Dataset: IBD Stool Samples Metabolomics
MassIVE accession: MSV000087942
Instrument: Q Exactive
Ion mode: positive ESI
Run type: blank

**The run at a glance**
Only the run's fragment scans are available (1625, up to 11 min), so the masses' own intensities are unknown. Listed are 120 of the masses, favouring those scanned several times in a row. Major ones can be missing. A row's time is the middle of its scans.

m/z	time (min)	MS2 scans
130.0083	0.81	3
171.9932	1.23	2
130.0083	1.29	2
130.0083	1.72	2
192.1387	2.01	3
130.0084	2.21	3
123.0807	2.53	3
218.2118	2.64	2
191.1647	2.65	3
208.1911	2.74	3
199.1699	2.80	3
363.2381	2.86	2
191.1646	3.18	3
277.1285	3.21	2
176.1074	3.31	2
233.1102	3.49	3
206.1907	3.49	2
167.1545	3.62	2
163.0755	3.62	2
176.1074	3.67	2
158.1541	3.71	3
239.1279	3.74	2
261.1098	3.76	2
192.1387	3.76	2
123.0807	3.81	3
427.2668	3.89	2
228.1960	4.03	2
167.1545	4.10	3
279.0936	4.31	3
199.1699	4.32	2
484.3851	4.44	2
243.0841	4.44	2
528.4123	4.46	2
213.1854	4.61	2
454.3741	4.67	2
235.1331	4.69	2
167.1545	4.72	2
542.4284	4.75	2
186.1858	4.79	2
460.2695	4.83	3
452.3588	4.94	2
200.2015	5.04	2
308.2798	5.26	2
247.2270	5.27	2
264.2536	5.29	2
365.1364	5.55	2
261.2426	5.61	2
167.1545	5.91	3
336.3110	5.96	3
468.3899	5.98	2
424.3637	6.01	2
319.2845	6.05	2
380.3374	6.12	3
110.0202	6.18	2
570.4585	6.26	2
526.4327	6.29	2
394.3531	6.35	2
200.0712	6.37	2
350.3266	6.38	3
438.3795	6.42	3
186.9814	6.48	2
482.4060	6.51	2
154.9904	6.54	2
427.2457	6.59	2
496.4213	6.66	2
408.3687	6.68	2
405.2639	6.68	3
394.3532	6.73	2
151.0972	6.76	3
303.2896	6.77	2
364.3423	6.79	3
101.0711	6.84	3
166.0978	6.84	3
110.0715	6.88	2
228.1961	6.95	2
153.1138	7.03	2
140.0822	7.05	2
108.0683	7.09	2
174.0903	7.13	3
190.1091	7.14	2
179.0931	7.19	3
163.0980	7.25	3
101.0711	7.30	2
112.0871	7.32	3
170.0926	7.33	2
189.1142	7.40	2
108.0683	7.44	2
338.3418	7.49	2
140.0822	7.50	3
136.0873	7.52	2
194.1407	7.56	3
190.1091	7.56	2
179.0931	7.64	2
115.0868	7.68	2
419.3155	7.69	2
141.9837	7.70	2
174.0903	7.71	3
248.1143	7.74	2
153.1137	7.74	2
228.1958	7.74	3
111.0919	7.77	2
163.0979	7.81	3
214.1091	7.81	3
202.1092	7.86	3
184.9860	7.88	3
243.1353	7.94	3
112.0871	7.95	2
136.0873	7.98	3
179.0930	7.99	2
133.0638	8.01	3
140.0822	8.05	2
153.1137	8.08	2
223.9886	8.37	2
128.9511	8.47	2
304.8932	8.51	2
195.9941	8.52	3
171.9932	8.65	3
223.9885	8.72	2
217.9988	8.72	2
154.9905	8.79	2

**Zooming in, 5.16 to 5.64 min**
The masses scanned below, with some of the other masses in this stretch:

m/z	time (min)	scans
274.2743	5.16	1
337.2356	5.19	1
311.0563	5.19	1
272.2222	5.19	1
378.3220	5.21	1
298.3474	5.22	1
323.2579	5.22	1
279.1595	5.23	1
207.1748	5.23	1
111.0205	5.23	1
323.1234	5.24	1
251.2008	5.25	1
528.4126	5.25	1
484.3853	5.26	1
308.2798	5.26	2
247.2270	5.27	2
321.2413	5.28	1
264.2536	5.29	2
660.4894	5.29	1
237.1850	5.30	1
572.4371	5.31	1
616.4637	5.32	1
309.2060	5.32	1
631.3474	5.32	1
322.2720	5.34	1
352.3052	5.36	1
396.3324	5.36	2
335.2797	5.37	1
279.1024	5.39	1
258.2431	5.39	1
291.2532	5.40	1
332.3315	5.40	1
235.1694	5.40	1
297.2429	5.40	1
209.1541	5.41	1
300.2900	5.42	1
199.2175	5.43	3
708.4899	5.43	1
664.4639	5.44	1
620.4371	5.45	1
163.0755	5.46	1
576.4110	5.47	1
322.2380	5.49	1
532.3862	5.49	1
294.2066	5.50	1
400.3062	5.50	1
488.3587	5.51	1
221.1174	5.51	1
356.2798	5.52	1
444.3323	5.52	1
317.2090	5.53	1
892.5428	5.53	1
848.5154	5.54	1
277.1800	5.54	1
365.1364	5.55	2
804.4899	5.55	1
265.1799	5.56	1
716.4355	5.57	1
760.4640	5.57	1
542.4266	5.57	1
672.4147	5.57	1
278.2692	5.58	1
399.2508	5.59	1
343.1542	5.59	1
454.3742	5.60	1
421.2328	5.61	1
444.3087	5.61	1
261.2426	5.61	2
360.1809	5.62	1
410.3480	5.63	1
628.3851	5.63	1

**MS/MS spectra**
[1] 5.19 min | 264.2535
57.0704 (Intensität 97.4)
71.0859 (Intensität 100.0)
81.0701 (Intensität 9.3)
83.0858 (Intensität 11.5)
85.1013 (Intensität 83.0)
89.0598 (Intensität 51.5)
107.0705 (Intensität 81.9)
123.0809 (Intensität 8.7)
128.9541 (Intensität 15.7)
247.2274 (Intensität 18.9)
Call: C14H34NO3+; most likely C14H30O3 as [M+NH4]+. No structure assigned. Class: Organooxygen compounds.
Peak assignments:
57.0704 C4H9+
71.0859 C5H11+
81.0701 C6H9+
83.0858 C6H11+
85.1013 C6H13+
107.0705 C4H11O3+
247.2274 C14H31O3+ loss of NH3
Chance of each structure for C14H30O3 [M+NH4]+:
2-(2-decoxyethoxy)ethanol, CCCCCCCCCCOCCOCCO, p=0.13
2-[2-(7-methylnonoxy)ethoxy]ethanol, CCC(C)CCCCCCOCCOCCO, p=0.10
2-[2-(8-methylnonoxy)ethoxy]ethanol, CC(C)CCCCCCCOCCOCCO, p=0.05
2-[2-(3-methylnonoxy)ethoxy]ethanol, CCCCCCC(C)CCOCCOCCO, p=0.03
CC(C)CCCC(C)CCOCCOCCO (in silico), p=0.03
none of these, p=0.66

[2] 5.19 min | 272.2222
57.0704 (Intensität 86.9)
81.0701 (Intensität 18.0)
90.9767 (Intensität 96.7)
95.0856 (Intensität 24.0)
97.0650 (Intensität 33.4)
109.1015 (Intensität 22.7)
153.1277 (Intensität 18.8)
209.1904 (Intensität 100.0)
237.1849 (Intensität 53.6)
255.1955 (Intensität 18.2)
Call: C15H30NO3+; most likely C15H26O3 as [M+NH4]+. No structure assigned.
Peak assignments:
57.0704 C4H9+
81.0701 C6H9+
95.0856 C7H11+
97.0650 C6H9O+
109.1015 C8H13+
153.1277 C10H17O+
209.1904 C14H25O+ loss of CH5NO2
237.1849 C15H25O2+ loss of H2O + NH3
255.1955 C15H27O3+ loss of NH3

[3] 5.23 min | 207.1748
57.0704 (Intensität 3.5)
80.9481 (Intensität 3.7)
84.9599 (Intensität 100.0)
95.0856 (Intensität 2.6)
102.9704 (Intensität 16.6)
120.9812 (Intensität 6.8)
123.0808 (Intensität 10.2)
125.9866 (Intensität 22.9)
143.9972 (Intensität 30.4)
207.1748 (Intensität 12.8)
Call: Tentative composition C14H23O+. This scan alone may not settle the call. Some main peaks are unassigned, so the spectrum may be mixed.

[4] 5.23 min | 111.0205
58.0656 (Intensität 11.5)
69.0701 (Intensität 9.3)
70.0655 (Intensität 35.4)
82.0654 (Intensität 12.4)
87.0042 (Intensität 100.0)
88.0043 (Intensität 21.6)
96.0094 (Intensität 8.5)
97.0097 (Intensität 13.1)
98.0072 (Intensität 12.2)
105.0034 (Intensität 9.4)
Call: No formula scored well. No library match.

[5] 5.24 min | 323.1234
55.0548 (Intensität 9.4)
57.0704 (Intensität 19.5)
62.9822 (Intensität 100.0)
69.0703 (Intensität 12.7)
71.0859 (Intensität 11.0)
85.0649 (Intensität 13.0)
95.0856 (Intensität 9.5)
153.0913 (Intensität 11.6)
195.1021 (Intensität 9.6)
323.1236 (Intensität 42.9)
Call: Low-mass fragments fit 153.0913 C9H13O2+, 95.0856 C7H11+, 85.0649 C5H9O+, 71.0859 C5H11+, 69.0703 C5H9+, 57.0704 C4H9+. No formula scored well. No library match.

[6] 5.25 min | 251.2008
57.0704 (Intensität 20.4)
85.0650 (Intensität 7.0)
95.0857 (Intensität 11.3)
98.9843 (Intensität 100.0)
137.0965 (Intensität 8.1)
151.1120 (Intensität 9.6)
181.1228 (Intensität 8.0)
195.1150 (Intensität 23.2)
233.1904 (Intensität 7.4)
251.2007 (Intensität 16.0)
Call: Ion formula C16H27O2+; adduct and structure open. Some main peaks are unassigned, so the spectrum may be mixed.

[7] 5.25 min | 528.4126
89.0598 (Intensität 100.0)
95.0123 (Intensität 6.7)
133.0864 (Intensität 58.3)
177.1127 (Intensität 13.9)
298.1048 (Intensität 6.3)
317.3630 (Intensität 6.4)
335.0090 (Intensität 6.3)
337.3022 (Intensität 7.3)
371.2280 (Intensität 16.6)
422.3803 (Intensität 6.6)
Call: C26H58NO9+; most likely C26H54O9 as [M+NH4]+. No structure assigned. Class: Organooxygen compounds.
Peak assignments:
89.0598 C4H9O2+
95.0123 C5H3O2+
133.0864 C6H13O3+
177.1127 C8H17O4+
371.2280 C16H35O9+
Chance of each structure for C26H54O9 [M+NH4]+:
CCCCCCCCCCOCCOCCOCCOCCOCCOCCOCCOCCO, p=0.12
CCCCCCC(CCC)OCCOCCOCCOCCOCCOCCOCCOCCO, p=0.07
CCCCCCCCC(C)OCCOCCOCCOCCOCCOCCOCCOCCO (in silico), p=0.04
none of these, p=0.77

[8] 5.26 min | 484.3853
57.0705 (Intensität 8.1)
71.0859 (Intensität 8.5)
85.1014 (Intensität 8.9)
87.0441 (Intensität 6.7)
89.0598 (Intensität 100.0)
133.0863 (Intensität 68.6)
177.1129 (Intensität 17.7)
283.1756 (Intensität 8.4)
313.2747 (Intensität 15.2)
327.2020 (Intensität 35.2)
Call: C24H54NO8+; most likely C24H50O8 as [M+NH4]+. No structure assigned. Class: Organooxygen compounds.
Peak assignments:
57.0705 C4H9+
71.0859 C5H11+
85.1014 C6H13+
87.0441 C4H7O2+
89.0598 C4H9O2+
133.0863 C6H13O3+
177.1129 C8H17O4+
283.1756 C12H27O7+
327.2020 C14H31O8+
Chance of each structure for C24H50O8 [M+NH4]+:
CCCCCCCCC(C)OCCOCCOCCOCCOCCOCCOCCO (in silico), p=0.07
CCCCCCCCCCOCCOCCOCCOCCOCCOCCOCCO, p=0.05
CCCCCCC(CCC)OCCOCCOCCOCCOCCOCCOCCO, p=0.05
CCCCCC(CCCC)OCCOCCOCCOCCOCCOCCOCCO, p=0.04
CCCCCCCC(CC)OCCOCCOCCOCCOCCOCCOCCO (in silico), p=0.03
none of these, p=0.76

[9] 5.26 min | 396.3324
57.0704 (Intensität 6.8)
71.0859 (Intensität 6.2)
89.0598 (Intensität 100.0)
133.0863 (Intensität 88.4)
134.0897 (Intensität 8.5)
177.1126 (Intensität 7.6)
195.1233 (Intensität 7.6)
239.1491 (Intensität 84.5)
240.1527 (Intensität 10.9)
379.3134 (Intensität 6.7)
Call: Tentatively 2-[2-[2-[2-(2-decoxyethoxy)ethoxy]ethoxy]ethoxy]ethanol, CCCCCCCCCCOCCOCCOCCOCCOCCO or a related isomer (C20H42O6, [M+NH4]+). Class: Organooxygen compounds.
Peak assignments:
57.0704 C4H9+
71.0859 C5H11+
89.0598 C4H9O2+
133.0863 C6H13O3+
177.1126 C8H17O4+
195.1233 C8H19O5+
239.1491 C10H23O6+

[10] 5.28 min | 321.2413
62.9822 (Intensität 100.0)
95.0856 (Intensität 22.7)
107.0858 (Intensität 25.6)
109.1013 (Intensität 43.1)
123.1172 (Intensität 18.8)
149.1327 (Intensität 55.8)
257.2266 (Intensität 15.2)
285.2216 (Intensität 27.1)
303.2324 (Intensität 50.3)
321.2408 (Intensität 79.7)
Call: Losses from the precursor: 2 H2O to 285.2216, CH2O2 + H2O to 257.2266. Low-mass fragments fit 149.1327 C11H17+, 123.1172 C9H15+, 109.1013 C8H13+, 107.0858 C8H11+, 95.0856 C7H11+. No formula scored well. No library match.

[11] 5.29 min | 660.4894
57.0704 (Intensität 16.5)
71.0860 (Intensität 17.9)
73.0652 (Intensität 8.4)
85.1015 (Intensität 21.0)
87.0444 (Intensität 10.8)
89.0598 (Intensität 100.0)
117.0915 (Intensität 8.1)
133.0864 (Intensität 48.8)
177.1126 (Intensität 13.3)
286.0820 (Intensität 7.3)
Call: Tentatively CCCCCCCCCCOCCOCCOCCOCCOCCOCCOCCOCCOCCOCCOCCO or a related isomer (C32H66O12, [M+NH4]+). Class: Organooxygen compounds.
Peak assignments:
57.0704 C4H9+
71.0860 C5H11+
73.0652 C4H9O+
85.1015 C6H13+
87.0444 C4H7O2+
89.0598 C4H9O2+
117.0915 C6H13O2+
133.0864 C6H13O3+
177.1126 C8H17O4+

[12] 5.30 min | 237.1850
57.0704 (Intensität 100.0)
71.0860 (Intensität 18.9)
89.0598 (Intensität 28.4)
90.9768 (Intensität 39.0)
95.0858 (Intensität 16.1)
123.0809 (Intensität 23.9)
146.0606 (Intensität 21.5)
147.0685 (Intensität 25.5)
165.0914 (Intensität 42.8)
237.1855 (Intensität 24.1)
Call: C15H25O2+; most likely C15H24O2 as [M+H]+. No structure assigned.
Peak assignments:
57.0704 C4H9+
71.0860 C5H11+
95.0858 C7H11+
123.0809 C8H11O+
165.0914 C10H13O2+ loss of C5H12
237.1855 C15H25O2+ precursor
Chance of each structure for C15H24O2 [M+H]+:
2,5-Di-tert-butyl-4-methoxyphenol, COc1cc(C(C)(C)C)c(O)cc1C(C)(C)C, p=0.04
2,6-di-tert-butyl-4-methoxyphenol, COc1cc(C(C)(C)C)c(O)c(C(C)(C)C)c1, p=0.03
3,5-Di-tert-butyl-4-hydroxybenzyl alcohol, CC(C)(C)c1cc(CO)cc(C(C)(C)C)c1O, p=0.03
none of these, p=0.90

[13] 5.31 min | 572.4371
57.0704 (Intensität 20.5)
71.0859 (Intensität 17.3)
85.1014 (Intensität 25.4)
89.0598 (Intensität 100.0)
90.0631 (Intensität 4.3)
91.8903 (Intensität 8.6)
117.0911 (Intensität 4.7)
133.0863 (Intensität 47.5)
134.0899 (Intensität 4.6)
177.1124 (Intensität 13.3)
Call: Tentatively CCCCCCCCCCOCCOCCOCCOCCOCCOCCOCCOCCOCCO or a related isomer (C28H58O10, [M+NH4]+). Class: Organooxygen compounds.
Peak assignments:
57.0704 C4H9+
71.0859 C5H11+
85.1014 C6H13+
89.0598 C4H9O2+
117.0911 C6H13O2+
133.0863 C6H13O3+
177.1124 C8H17O4+

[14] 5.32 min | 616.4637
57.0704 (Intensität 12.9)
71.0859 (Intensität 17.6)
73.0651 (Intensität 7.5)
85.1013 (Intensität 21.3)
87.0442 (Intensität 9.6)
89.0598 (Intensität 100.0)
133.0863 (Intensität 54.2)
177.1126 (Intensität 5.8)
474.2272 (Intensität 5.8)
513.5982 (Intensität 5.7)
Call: C30H66NO11+; most likely C30H62O11 as [M+NH4]+. No structure assigned. Class: Organooxygen compounds.
Peak assignments:
57.0704 C4H9+
71.0859 C5H11+
73.0651 C4H9O+
85.1013 C6H13+
87.0442 C4H7O2+
89.0598 C4H9O2+
133.0863 C6H13O3+
177.1126 C8H17O4+
Chance of each structure for C30H62O11 [M+NH4]+:
CCCCCCCCCCOCCOCCOCCOCCOCCOCCOCCOCCOCCOCCO, p=0.46
none of these, p=0.54

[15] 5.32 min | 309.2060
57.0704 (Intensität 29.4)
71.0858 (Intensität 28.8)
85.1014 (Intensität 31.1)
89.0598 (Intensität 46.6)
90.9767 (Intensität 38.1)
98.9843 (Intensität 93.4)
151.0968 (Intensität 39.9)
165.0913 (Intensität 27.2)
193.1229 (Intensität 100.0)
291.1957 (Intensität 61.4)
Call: C18H29O4+; most likely C18H28O4 as [M+H]+. No structure assigned.
Peak assignments:
57.0704 C4H9+
71.0858 C5H11+
85.1014 C6H13+
151.0968 C6H15O4+
165.0913 C10H13O2+
193.1229 C12H17O2+
291.1957 C18H27O3+ loss of H2O

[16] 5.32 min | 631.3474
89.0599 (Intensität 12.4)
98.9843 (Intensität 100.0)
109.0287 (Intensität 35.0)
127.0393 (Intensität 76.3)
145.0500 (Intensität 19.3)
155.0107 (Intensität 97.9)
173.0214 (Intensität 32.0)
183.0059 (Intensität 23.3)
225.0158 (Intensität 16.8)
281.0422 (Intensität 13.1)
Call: Low-mass fragments fit 145.0500 C6H9O4+, 127.0393 C6H7O3+, 109.0287 C6H5O2+, 89.0599 C4H9O2+. Formula candidates: C28H56O13P+, score 0.24. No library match.

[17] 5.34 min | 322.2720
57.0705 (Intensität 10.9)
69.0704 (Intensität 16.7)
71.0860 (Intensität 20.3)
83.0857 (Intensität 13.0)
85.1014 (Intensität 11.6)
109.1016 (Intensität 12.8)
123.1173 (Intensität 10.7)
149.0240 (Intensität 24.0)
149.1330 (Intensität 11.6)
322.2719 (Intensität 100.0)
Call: C18H37NNaO2+; most likely C18H37NO2 as [M+Na]+. No structure assigned. Another ion of the same compound would help confirm this.
Peak assignments:
57.0705 C4H9+
69.0704 C5H9+
71.0860 C5H11+
83.0857 C6H11+
85.1014 C6H13+
109.1016 C8H13+
123.1173 C9H15+
149.1330 C11H17+
322.2719 C18H37NNaO2+ precursor

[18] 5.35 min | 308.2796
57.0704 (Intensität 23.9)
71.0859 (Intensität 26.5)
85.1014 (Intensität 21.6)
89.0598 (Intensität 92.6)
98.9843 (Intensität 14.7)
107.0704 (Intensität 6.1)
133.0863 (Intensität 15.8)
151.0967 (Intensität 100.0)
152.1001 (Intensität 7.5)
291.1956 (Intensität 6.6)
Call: C16H38NO4+; most likely C16H34O4 as [M+NH4]+. No structure assigned. Class: Organooxygen compounds.
Peak assignments:
57.0704 C4H9+
71.0859 C5H11+
85.1014 C6H13+
107.0704 C4H11O3+
151.0967 C6H15O4+
Chance of each structure for C16H34O4 [M+NH4]+:
2-[2-(2-decoxyethoxy)ethoxy]ethanol, CCCCCCCCCCOCCOCCOCCO, p=0.49
2-[2-[2-(8-methylnonoxy)ethoxy]ethoxy]ethanol, CC(C)CCCCCCCOCCOCCOCCO, p=0.14
2-[2-[2-(3-methylnonoxy)ethoxy]ethoxy]ethanol, CCCCCCC(C)CCOCCOCCOCCO, p=0.06
2-[2-[2-(7-methylnonoxy)ethoxy]ethoxy]ethanol, CCC(C)CCCCCCOCCOCCOCCO, p=0.04
none of these, p=0.27

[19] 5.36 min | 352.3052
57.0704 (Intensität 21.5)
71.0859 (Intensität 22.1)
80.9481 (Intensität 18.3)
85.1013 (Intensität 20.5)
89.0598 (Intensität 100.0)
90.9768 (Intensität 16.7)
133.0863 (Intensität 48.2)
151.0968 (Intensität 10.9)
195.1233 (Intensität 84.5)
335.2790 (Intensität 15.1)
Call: Tentatively 2-[2-[2-(2-decoxyethoxy)ethoxy]ethoxy]ethanol, CCCCCCCCCCOCCOCCOCCOCCO or a related isomer (C18H38O5, [M+NH4]+). Class: Organooxygen compounds.
Peak assignments:
57.0704 C4H9+
71.0859 C5H11+
85.1013 C6H13+
151.0968 C6H15O4+
195.1233 C8H19O5+
335.2790 C18H39O5+ loss of NH3

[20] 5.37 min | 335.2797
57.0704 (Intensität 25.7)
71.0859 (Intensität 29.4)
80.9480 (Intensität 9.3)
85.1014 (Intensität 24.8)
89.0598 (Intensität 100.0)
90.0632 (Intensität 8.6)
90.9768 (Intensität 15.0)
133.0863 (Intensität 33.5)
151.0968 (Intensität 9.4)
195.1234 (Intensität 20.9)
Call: Appears at about the same time as scan 19, and the two masses fit one molecule, C18H38O5, as [M+NH4]+ there and [M+H]+ here. Tentatively 2-[2-[2-(2-decoxyethoxy)ethoxy]ethoxy]ethanol, CCCCCCCCCCOCCOCCOCCOCCO or a related isomer (C18H38O5, [M+H]+). Class: Organooxygen compounds.
Peak assignments:
57.0704 C4H9+
71.0859 C5H11+
85.1014 C6H13+
151.0968 C6H15O4+
195.1234 C8H19O5+

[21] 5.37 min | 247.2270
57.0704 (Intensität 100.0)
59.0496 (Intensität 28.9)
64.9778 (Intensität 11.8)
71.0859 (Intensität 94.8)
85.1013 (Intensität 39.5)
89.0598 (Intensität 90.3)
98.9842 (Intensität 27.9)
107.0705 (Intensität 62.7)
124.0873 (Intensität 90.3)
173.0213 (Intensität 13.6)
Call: Elutes with scan 1, and together they fit one molecule, C14H30O3, as [M+NH4]+ there and [M+H]+ here. Tentatively 2-(2-decoxyethoxy)ethanol, CCCCCCCCCCOCCOCCO or a related isomer (C14H30O3, [M+H]+). Class: Organooxygen compounds.
Peak assignments:
57.0704 C4H9+
59.0496 C3H7O+
71.0859 C5H11+
85.1013 C6H13+
107.0705 C4H11O3+

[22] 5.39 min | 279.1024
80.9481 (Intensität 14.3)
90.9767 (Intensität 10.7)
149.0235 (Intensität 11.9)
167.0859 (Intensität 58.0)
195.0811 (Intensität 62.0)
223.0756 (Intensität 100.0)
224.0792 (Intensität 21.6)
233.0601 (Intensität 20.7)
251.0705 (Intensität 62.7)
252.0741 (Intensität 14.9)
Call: C18H15O3+; most likely C18H14O3 as [M+H]+. No structure assigned.
Peak assignments:
149.0235 C8H5O3+
167.0859 C13H11+
195.0811 C14H11O+ loss of C4H4O2
223.0756 C15H11O2+ loss of C3H4O
233.0601 C16H9O2+ loss of C2H6O
251.0705 C16H11O3+ loss of C2H4
Chance of each structure for C18H14O3 [M+H]+:
2-ethoxy-3-phenylnaphthalene-1,4-dione, CCOC1=C(c2ccccc2)C(=O)c2ccccc2C1=O, p=0.34
2-ethoxy-6-phenylnaphthalene-1,4-dione, CCOC1=CC(=O)c2cc(-c3ccccc3)ccc2C1=O, p=0.12
2-(4-ethoxyphenyl)naphthalene-1,4-dione, CCOc1ccc(C2=CC(=O)c3ccccc3C2=O)cc1, p=0.05
2-ethoxy-5-phenylnaphthalene-1,4-dione, CCOC1=CC(=O)c2c(cccc2-c2ccccc2)C1=O, p=0.03
none of these, p=0.46

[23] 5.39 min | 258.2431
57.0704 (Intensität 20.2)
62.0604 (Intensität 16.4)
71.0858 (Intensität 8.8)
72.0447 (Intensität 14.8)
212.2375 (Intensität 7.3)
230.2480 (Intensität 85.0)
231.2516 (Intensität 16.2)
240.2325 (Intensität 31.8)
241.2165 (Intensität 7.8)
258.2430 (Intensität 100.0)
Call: Ion formula C15H32NO2+; adduct and structure open. Class: Carboxylic acids and derivatives.
Peak assignments:
57.0704 C4H9+
62.0604 C2H8NO+
71.0858 C5H11+
72.0447 C3H6NO+
212.2375 C14H30N+ loss of CH2O2
230.2480 C14H32NO+ loss of CO
240.2325 C15H30NO+ loss of H2O
241.2165 C15H29O2+ loss of NH3
258.2430 C15H32NO2+ precursor

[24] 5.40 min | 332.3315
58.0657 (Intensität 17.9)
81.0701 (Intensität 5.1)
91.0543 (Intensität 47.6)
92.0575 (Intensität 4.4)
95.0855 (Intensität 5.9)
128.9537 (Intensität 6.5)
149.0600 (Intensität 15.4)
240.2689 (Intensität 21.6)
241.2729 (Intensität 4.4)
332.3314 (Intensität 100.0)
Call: [M]+ of C23H42N: Benzyl-dimethyl-tetradecylammonium, CCCCCCCCCCCCCC[N+](C)(C)Cc1ccccc1, or an isomer much like it. Class: Benzene and substituted derivatives.
Peak assignments:
58.0657 C3H8N+
81.0701 C6H9+
91.0543 C7H7+
95.0855 C7H11+
240.2689 C16H34N+ loss of C7H8
332.3314 C23H42N+ precursor

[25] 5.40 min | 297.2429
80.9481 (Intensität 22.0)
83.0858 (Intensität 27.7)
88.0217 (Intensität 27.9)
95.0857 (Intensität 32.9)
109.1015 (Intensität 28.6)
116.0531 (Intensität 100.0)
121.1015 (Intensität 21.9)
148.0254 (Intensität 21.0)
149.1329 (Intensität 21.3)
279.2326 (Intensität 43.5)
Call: Ion formula C18H33O3+; adduct and structure open.
Peak assignments:
83.0858 C6H11+
95.0857 C7H11+
109.1015 C8H13+
121.1015 C9H13+
149.1329 C11H17+
279.2326 C18H31O2+ loss of H2O

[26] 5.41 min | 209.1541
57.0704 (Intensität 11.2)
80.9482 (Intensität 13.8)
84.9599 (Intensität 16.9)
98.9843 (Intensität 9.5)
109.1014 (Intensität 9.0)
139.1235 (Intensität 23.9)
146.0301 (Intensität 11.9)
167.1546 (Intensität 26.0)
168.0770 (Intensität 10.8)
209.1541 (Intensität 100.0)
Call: Ion formula C13H21O2+; adduct and structure open. Another ion of the same compound would help confirm this.

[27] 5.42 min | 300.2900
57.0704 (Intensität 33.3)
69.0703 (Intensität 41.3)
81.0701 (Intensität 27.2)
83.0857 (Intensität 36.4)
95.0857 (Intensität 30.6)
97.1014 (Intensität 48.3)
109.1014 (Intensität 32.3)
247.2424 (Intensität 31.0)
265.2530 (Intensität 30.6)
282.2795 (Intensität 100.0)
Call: Appears at about the same time as scan 17, and together they fit one molecule, C18H37NO2, as [M+Na]+ there and [M+H]+ here. That would make the ion C18H38NO2+.
Peak assignments:
57.0704 C4H9+
69.0703 C5H9+
81.0701 C6H9+
83.0857 C6H11+
95.0857 C7H11+
97.1014 C7H13+
109.1014 C8H13+
247.2424 C18H31+ loss of 2 H2O + NH3
265.2530 C18H33O+ loss of H2O + NH3
282.2795 C18H36NO+ loss of H2O

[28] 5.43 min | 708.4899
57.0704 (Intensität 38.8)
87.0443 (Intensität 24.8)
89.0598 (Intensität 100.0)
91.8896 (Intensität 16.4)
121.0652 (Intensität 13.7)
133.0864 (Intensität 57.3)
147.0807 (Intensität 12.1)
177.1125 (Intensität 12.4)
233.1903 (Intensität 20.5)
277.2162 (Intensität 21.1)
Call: [M+NH4]+ of C36H66O12, probably Octoxynol-11, CC(C)(C)CC(C)(C)c1ccc(OCCOCCOCCOCCOCCOCCOCCOCCOCCOCCOCCO)cc1. Class: Benzene and substituted derivatives.
Peak assignments:
57.0704 C4H9+ from *C(C)(C)C
87.0443 C4H7O2+
89.0598 C4H9O2+ from *CCOCCO
121.0652 C8H9O+
133.0864 C6H13O3+ from *CCOCCOCCO
147.0807 C10H11O+
177.1125 C8H17O4+ from *CCOCCOCCOCCO
233.1903 C16H25O+ from *CCOc1ccc(C(C)(C)CC(C)(C)C)cc1
277.2162 C18H29O2+ from *CCOCCOc1ccc(C(C)(C)CC(C)(C)C)cc1
Chance of each structure for C36H66O12 [M+NH4]+:
Octoxynol-11, CC(C)(C)CC(C)(C)c1ccc(OCCOCCOCCOCCOCCOCCOCCOCCOCCOCCOCCO)cc1, p=0.74
CCCCCCCCc1ccc(OCCOCCOCCOCCOCCOCCOCCOCCOCCOCCOCCO)cc1, p=0.03
none of these, p=0.23

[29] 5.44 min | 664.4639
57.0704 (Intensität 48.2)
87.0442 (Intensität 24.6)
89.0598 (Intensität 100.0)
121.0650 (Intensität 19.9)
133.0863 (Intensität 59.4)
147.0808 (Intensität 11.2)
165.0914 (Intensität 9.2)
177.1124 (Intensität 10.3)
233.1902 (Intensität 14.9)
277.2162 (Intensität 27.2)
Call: C34H66NO11+; most likely C34H62O11 as [M+NH4]+. No structure assigned.
Peak assignments:
57.0704 C4H9+
87.0442 C4H7O2+
89.0598 C4H9O2+
121.0650 C8H9O+
133.0863 C6H13O3+
147.0808 C10H11O+
165.0914 C10H13O2+
177.1124 C8H17O4+
233.1902 C16H25O+
277.2162 C18H29O2+
Chance of each structure for C34H62O11 [M+NH4]+:
Oxtoxynol-10, CC(C)(C)CC(C)(C)c1ccc(OCCOCCOCCOCCOCCOCCOCCOCCOCCOCCO)cc1, p=0.48
CCCCCCCCc1ccc(OCCOCCOCCOCCOCCOCCOCCOCCOCCOCCO)cc1, p=0.10
none of these, p=0.42

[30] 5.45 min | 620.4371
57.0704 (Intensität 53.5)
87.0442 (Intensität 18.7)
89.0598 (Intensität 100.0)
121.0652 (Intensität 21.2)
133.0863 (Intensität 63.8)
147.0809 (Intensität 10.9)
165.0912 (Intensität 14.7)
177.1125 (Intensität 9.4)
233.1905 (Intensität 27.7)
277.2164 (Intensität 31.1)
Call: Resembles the [M+NH4]+ spectrum of Nonoxynol-9 (CCCCCCCCCc1ccc(OCCOCCOCCOCCOCCOCCOCCOCCOCCO)cc1, m/z 634.4525); the precursor differs by -CH2. Likely C32H58O10, observed as [M+NH4]+. Probably one CH2 fewer (demethylated form or lower homolog); the site is not known. The scaffold is a hypothesis.
Peak assignments:
57.0704 C4H9+
87.0442 C4H7O2+
89.0598 C4H9O2+
121.0652 C8H9O+
133.0863 C6H13O3+
147.0809 C10H11O+
165.0912 C10H13O2+
177.1125 C8H17O4+
233.1905 C16H25O+
277.2164 C18H29O2+

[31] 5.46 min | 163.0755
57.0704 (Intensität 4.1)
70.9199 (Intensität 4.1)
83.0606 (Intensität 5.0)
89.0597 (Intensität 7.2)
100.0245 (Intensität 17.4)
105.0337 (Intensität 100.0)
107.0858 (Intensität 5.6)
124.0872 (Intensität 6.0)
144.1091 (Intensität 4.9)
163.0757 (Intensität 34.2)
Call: Ion formula C10H11O2+; adduct and structure open.
Peak assignments:
105.0337 C7H5O+ loss of C3H6O
107.0858 C8H11+ loss of C2O2
163.0757 C10H11O2+ precursor
Chance of each structure:
Benzoylacetone, CC(=O)CC(=O)c1ccccc1 as [M+H]+, p=0.41
Allyl benzoate, C=CCOC(=O)c1ccccc1 as [M+H]+, p=0.06
3-hydroxypropyl benzoate, O=C(OCCCO)c1ccccc1 as [M+H-H2O]+, p=0.03
none of these, p=0.50

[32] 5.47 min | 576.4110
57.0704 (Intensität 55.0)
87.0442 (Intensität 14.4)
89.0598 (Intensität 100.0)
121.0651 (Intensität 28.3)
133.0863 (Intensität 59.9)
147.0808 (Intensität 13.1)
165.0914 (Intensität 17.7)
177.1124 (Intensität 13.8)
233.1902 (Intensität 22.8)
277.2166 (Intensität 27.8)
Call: [M+NH4]+ of C30H54O9; best candidate, uncertain: Anapoe-X-114, CC(C)(C)CC(C)(C)c1ccc(OCCOCCOCCOCCOCCOCCOCCOCCO)cc1.
Peak assignments:
57.0704 C4H9+
87.0442 C4H7O2+
89.0598 C4H9O2+
121.0651 C8H9O+
133.0863 C6H13O3+
147.0808 C10H11O+
165.0914 C10H13O2+
177.1124 C8H17O4+
233.1902 C16H25O+
277.2166 C18H29O2+
Chance of each structure for C30H54O9 [M+NH4]+:
Anapoe-X-114, CC(C)(C)CC(C)(C)c1ccc(OCCOCCOCCOCCOCCOCCOCCOCCO)cc1, p=0.52
CCCCCCCCc1ccc(OCCOCCOCCOCCOCCOCCOCCOCCO)cc1, p=0.11
none of these, p=0.37

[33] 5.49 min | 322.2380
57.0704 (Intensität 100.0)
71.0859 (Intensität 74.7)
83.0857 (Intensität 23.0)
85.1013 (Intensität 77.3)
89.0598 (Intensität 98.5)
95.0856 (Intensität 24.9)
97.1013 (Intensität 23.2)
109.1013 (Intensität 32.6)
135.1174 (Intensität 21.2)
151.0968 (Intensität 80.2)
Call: C19H32NO3+; most likely C19H28O3 as [M+NH4]+. No structure assigned.
Peak assignments:
57.0704 C4H9+
71.0859 C5H11+
83.0857 C6H11+
85.1013 C6H13+
95.0856 C7H11+
97.1013 C7H13+
109.1013 C8H13+
135.1174 C10H15+

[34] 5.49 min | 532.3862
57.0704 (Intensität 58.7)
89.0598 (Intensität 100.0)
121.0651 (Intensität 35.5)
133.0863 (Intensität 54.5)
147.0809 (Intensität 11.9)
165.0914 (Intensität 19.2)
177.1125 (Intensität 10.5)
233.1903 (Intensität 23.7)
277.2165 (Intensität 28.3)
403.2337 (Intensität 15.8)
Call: [M+NH4]+ of C28H50O8, probably CC(C)(C)CC(C)(C)c1ccc(OCCOCCOCCOCCOCCOCCOCCO)cc1. Class: Benzene and substituted derivatives.
Peak assignments:
57.0704 C4H9+ from *C(C)(C)C
121.0651 C8H9O+
147.0809 C10H11O+
165.0914 C10H13O2+
233.1903 C16H25O+ from *CCOc1ccc(C(C)(C)CC(C)(C)C)cc1
277.2165 C18H29O2+ from *CCOCCOc1ccc(C(C)(C)CC(C)(C)C)cc1
403.2337 C20H35O8+ from *c1ccc(OCCOCCOCCOCCOCCOCCOCCO)cc1
Chance of each structure for C28H50O8 [M+NH4]+:
CC(C)(C)CC(C)(C)c1ccc(OCCOCCOCCOCCOCCOCCOCCO)cc1, p=0.77
none of these, p=0.23

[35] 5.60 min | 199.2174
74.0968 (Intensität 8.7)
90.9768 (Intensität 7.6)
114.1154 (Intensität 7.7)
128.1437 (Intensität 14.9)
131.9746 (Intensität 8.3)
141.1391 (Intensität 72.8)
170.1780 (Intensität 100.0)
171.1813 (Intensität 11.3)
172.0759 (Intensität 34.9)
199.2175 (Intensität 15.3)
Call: Low-mass fragments fit 141.1391 C8H17N2+, 128.1437 C8H18N+, 74.0968 C4H12N+. No formula scored well. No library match.

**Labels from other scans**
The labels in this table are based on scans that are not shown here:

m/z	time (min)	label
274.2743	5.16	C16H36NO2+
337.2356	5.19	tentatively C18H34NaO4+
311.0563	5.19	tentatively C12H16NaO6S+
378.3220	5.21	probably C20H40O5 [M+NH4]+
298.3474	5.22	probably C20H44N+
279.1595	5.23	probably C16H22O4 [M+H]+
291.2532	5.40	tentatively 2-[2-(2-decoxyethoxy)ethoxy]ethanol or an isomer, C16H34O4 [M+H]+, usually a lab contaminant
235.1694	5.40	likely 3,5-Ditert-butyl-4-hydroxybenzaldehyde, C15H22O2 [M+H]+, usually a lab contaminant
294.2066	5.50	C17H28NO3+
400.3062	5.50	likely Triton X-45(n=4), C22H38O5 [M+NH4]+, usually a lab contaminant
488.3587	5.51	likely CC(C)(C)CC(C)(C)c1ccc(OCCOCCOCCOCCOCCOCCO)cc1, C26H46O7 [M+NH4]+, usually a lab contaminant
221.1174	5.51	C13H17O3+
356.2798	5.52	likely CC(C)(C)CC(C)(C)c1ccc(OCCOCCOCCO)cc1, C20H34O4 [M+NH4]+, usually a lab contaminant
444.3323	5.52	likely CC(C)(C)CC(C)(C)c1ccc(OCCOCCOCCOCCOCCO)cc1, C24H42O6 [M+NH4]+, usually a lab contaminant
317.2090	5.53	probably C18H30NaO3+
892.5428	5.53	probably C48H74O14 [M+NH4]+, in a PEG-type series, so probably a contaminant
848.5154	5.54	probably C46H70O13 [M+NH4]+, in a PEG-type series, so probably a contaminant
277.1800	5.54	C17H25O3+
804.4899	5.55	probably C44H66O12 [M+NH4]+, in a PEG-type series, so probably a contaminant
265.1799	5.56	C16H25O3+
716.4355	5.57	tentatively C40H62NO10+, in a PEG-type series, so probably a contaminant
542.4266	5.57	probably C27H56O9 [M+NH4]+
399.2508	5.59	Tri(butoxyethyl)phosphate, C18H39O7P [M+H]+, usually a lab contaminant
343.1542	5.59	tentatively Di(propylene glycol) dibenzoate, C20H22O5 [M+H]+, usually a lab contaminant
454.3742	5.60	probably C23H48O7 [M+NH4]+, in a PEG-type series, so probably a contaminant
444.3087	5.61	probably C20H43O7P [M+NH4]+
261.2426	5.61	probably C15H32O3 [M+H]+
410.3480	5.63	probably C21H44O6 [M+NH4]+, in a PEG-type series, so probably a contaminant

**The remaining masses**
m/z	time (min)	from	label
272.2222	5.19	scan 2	probably C15H26O3 [M+NH4]+
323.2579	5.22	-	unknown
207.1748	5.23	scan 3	tentatively C14H23O+ (the spectrum may be mixed)
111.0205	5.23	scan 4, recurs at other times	unknown (perhaps background, or a peak's tail)
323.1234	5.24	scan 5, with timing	probably [M+2Na-H]+ of the molecule that gives 279.1595 (C16H22O4)
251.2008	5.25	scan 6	probably C16H27O2+ (the spectrum may be mixed)
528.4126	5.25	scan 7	probably C26H54O9 [M+NH4]+, in a PEG-type series, so probably a contaminant
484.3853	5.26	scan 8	probably C24H50O8 [M+NH4]+, in a PEG-type series, so probably a contaminant
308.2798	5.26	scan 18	probably C16H34O4 [M+NH4]+
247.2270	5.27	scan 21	tentatively 2-(2-decoxyethoxy)ethanol or an isomer, C14H30O3 [M+H]+, usually a lab contaminant
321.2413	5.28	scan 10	unknown
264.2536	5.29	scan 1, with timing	probably [M+NH4]+ of the molecule that gives 247.2270 (tentatively 2-(2-decoxyethoxy)ethanol or an isomer), usually a lab contaminant
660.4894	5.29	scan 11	tentatively CCCCCCCCCCOCCOCCOCCOCCOCCOCCOCCOCCOCCOCCOCCO or an isomer, C32H66O12 [M+NH4]+, usually a lab contaminant
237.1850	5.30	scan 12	probably C15H24O2 [M+H]+
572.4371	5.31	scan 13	tentatively CCCCCCCCCCOCCOCCOCCOCCOCCOCCOCCOCCOCCO or an isomer, C28H58O10 [M+NH4]+, usually a lab contaminant
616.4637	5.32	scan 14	probably C30H62O11 [M+NH4]+, in a PEG-type series, so probably a contaminant
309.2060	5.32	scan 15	probably C18H28O4 [M+H]+
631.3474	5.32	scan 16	unknown
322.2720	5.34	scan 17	probably C18H37NO2 [M+Na]+
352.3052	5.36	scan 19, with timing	probably [M+NH4]+ of the molecule that gives 335.2797 (C18H38O5), usually a lab contaminant
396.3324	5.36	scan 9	tentatively 2-[2-[2-[2-(2-decoxyethoxy)ethoxy]ethoxy]ethoxy]ethanol or an isomer, C20H42O6 [M+NH4]+, usually a lab contaminant
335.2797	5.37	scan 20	tentatively 2-[2-[2-(2-decoxyethoxy)ethoxy]ethoxy]ethanol or an isomer, C18H38O5 [M+H]+, usually a lab contaminant
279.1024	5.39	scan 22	probably C18H14O3 [M+H]+
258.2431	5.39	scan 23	C15H32NO2+
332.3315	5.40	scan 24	Benzyl-dimethyl-tetradecylammonium or an isomer, C23H42N [M]+, usually a lab contaminant
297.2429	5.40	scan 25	C18H33O3+
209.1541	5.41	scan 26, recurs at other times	probably C13H21O2+ (perhaps background, or a peak's tail)
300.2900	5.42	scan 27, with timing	probably [M+H]+ of the molecule that gives 322.2720 (C18H37NO2)
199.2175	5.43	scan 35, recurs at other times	unknown (perhaps background, or a peak's tail)
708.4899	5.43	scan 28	likely Octoxynol-11, C36H66O12 [M+NH4]+, usually a lab contaminant
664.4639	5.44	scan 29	probably C34H62O11 [M+NH4]+, in a PEG-type series, so probably a contaminant
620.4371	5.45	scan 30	probably C32H58O10 [M+NH4]+, in a PEG-type series, so probably a contaminant
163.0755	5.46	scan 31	C10H11O2+
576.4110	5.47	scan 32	tentatively Anapoe-X-114, C30H54O9 [M+NH4]+, usually a lab contaminant
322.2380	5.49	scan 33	probably C19H28O3 [M+NH4]+
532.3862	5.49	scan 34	likely CC(C)(C)CC(C)(C)c1ccc(OCCOCCOCCOCCOCCOCCOCCO)cc1, C28H50O8 [M+NH4]+, usually a lab contaminant
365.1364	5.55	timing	probably [M+Na]+ of the molecule that gives 343.1542 (tentatively Di(propylene glycol) dibenzoate), usually a lab contaminant
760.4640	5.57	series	probably an ethoxylated polymer, in a series 44.026 Da apart in neutral mass
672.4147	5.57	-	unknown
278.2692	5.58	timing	probably [M+NH4]+ of the molecule that gives 261.2426 (C15H32O3)
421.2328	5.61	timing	probably [M+Na]+ of the molecule that gives 399.2508 (Tri(butoxyethyl)phosphate), usually a lab contaminant
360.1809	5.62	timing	probably [M+NH4]+ of the molecule that gives 343.1542 (tentatively Di(propylene glycol) dibenzoate), usually a lab contaminant
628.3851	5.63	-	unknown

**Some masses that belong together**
- At 5.23 min, 2 masses probably come from one molecule, C16H22O4: 279.1595 [M+H]+ and 323.1234 [M+2Na-H]+.
- At 5.27 min, 2 masses probably come from one molecule, tentatively 2-(2-decoxyethoxy)ethanol or an isomer (C14H30O3), usually a lab contaminant: 247.2270 [M+H]+ and 264.2536 [M+NH4]+.
- At 5.34 min, 2 masses probably come from one molecule, C18H37NO2: 322.2720 [M+Na]+ and 300.2900 [M+H]+.
- At 5.37 min, 2 masses probably come from one molecule, tentatively 2-[2-[2-(2-decoxyethoxy)ethoxy]ethoxy]ethanol or an isomer (C18H38O5), usually a lab contaminant: 335.2797 [M+H]+ and 352.3052 [M+NH4]+.
- At 5.59 min, 2 masses probably come from one molecule, Tri(butoxyethyl)phosphate (C18H39O7P), usually a lab contaminant: 399.2508 [M+H]+ and 421.2328 [M+Na]+.
- At 5.59 min, 3 masses probably come from one molecule, tentatively Di(propylene glycol) dibenzoate (C20H22O5), usually a lab contaminant: 343.1542 [M+H]+, 365.1364 [M+Na]+ and 360.1809 [M+NH4]+.
- At 5.61 min, 2 masses probably come from one molecule, C15H32O3: 261.2426 [M+H]+ and 278.2692 [M+NH4]+.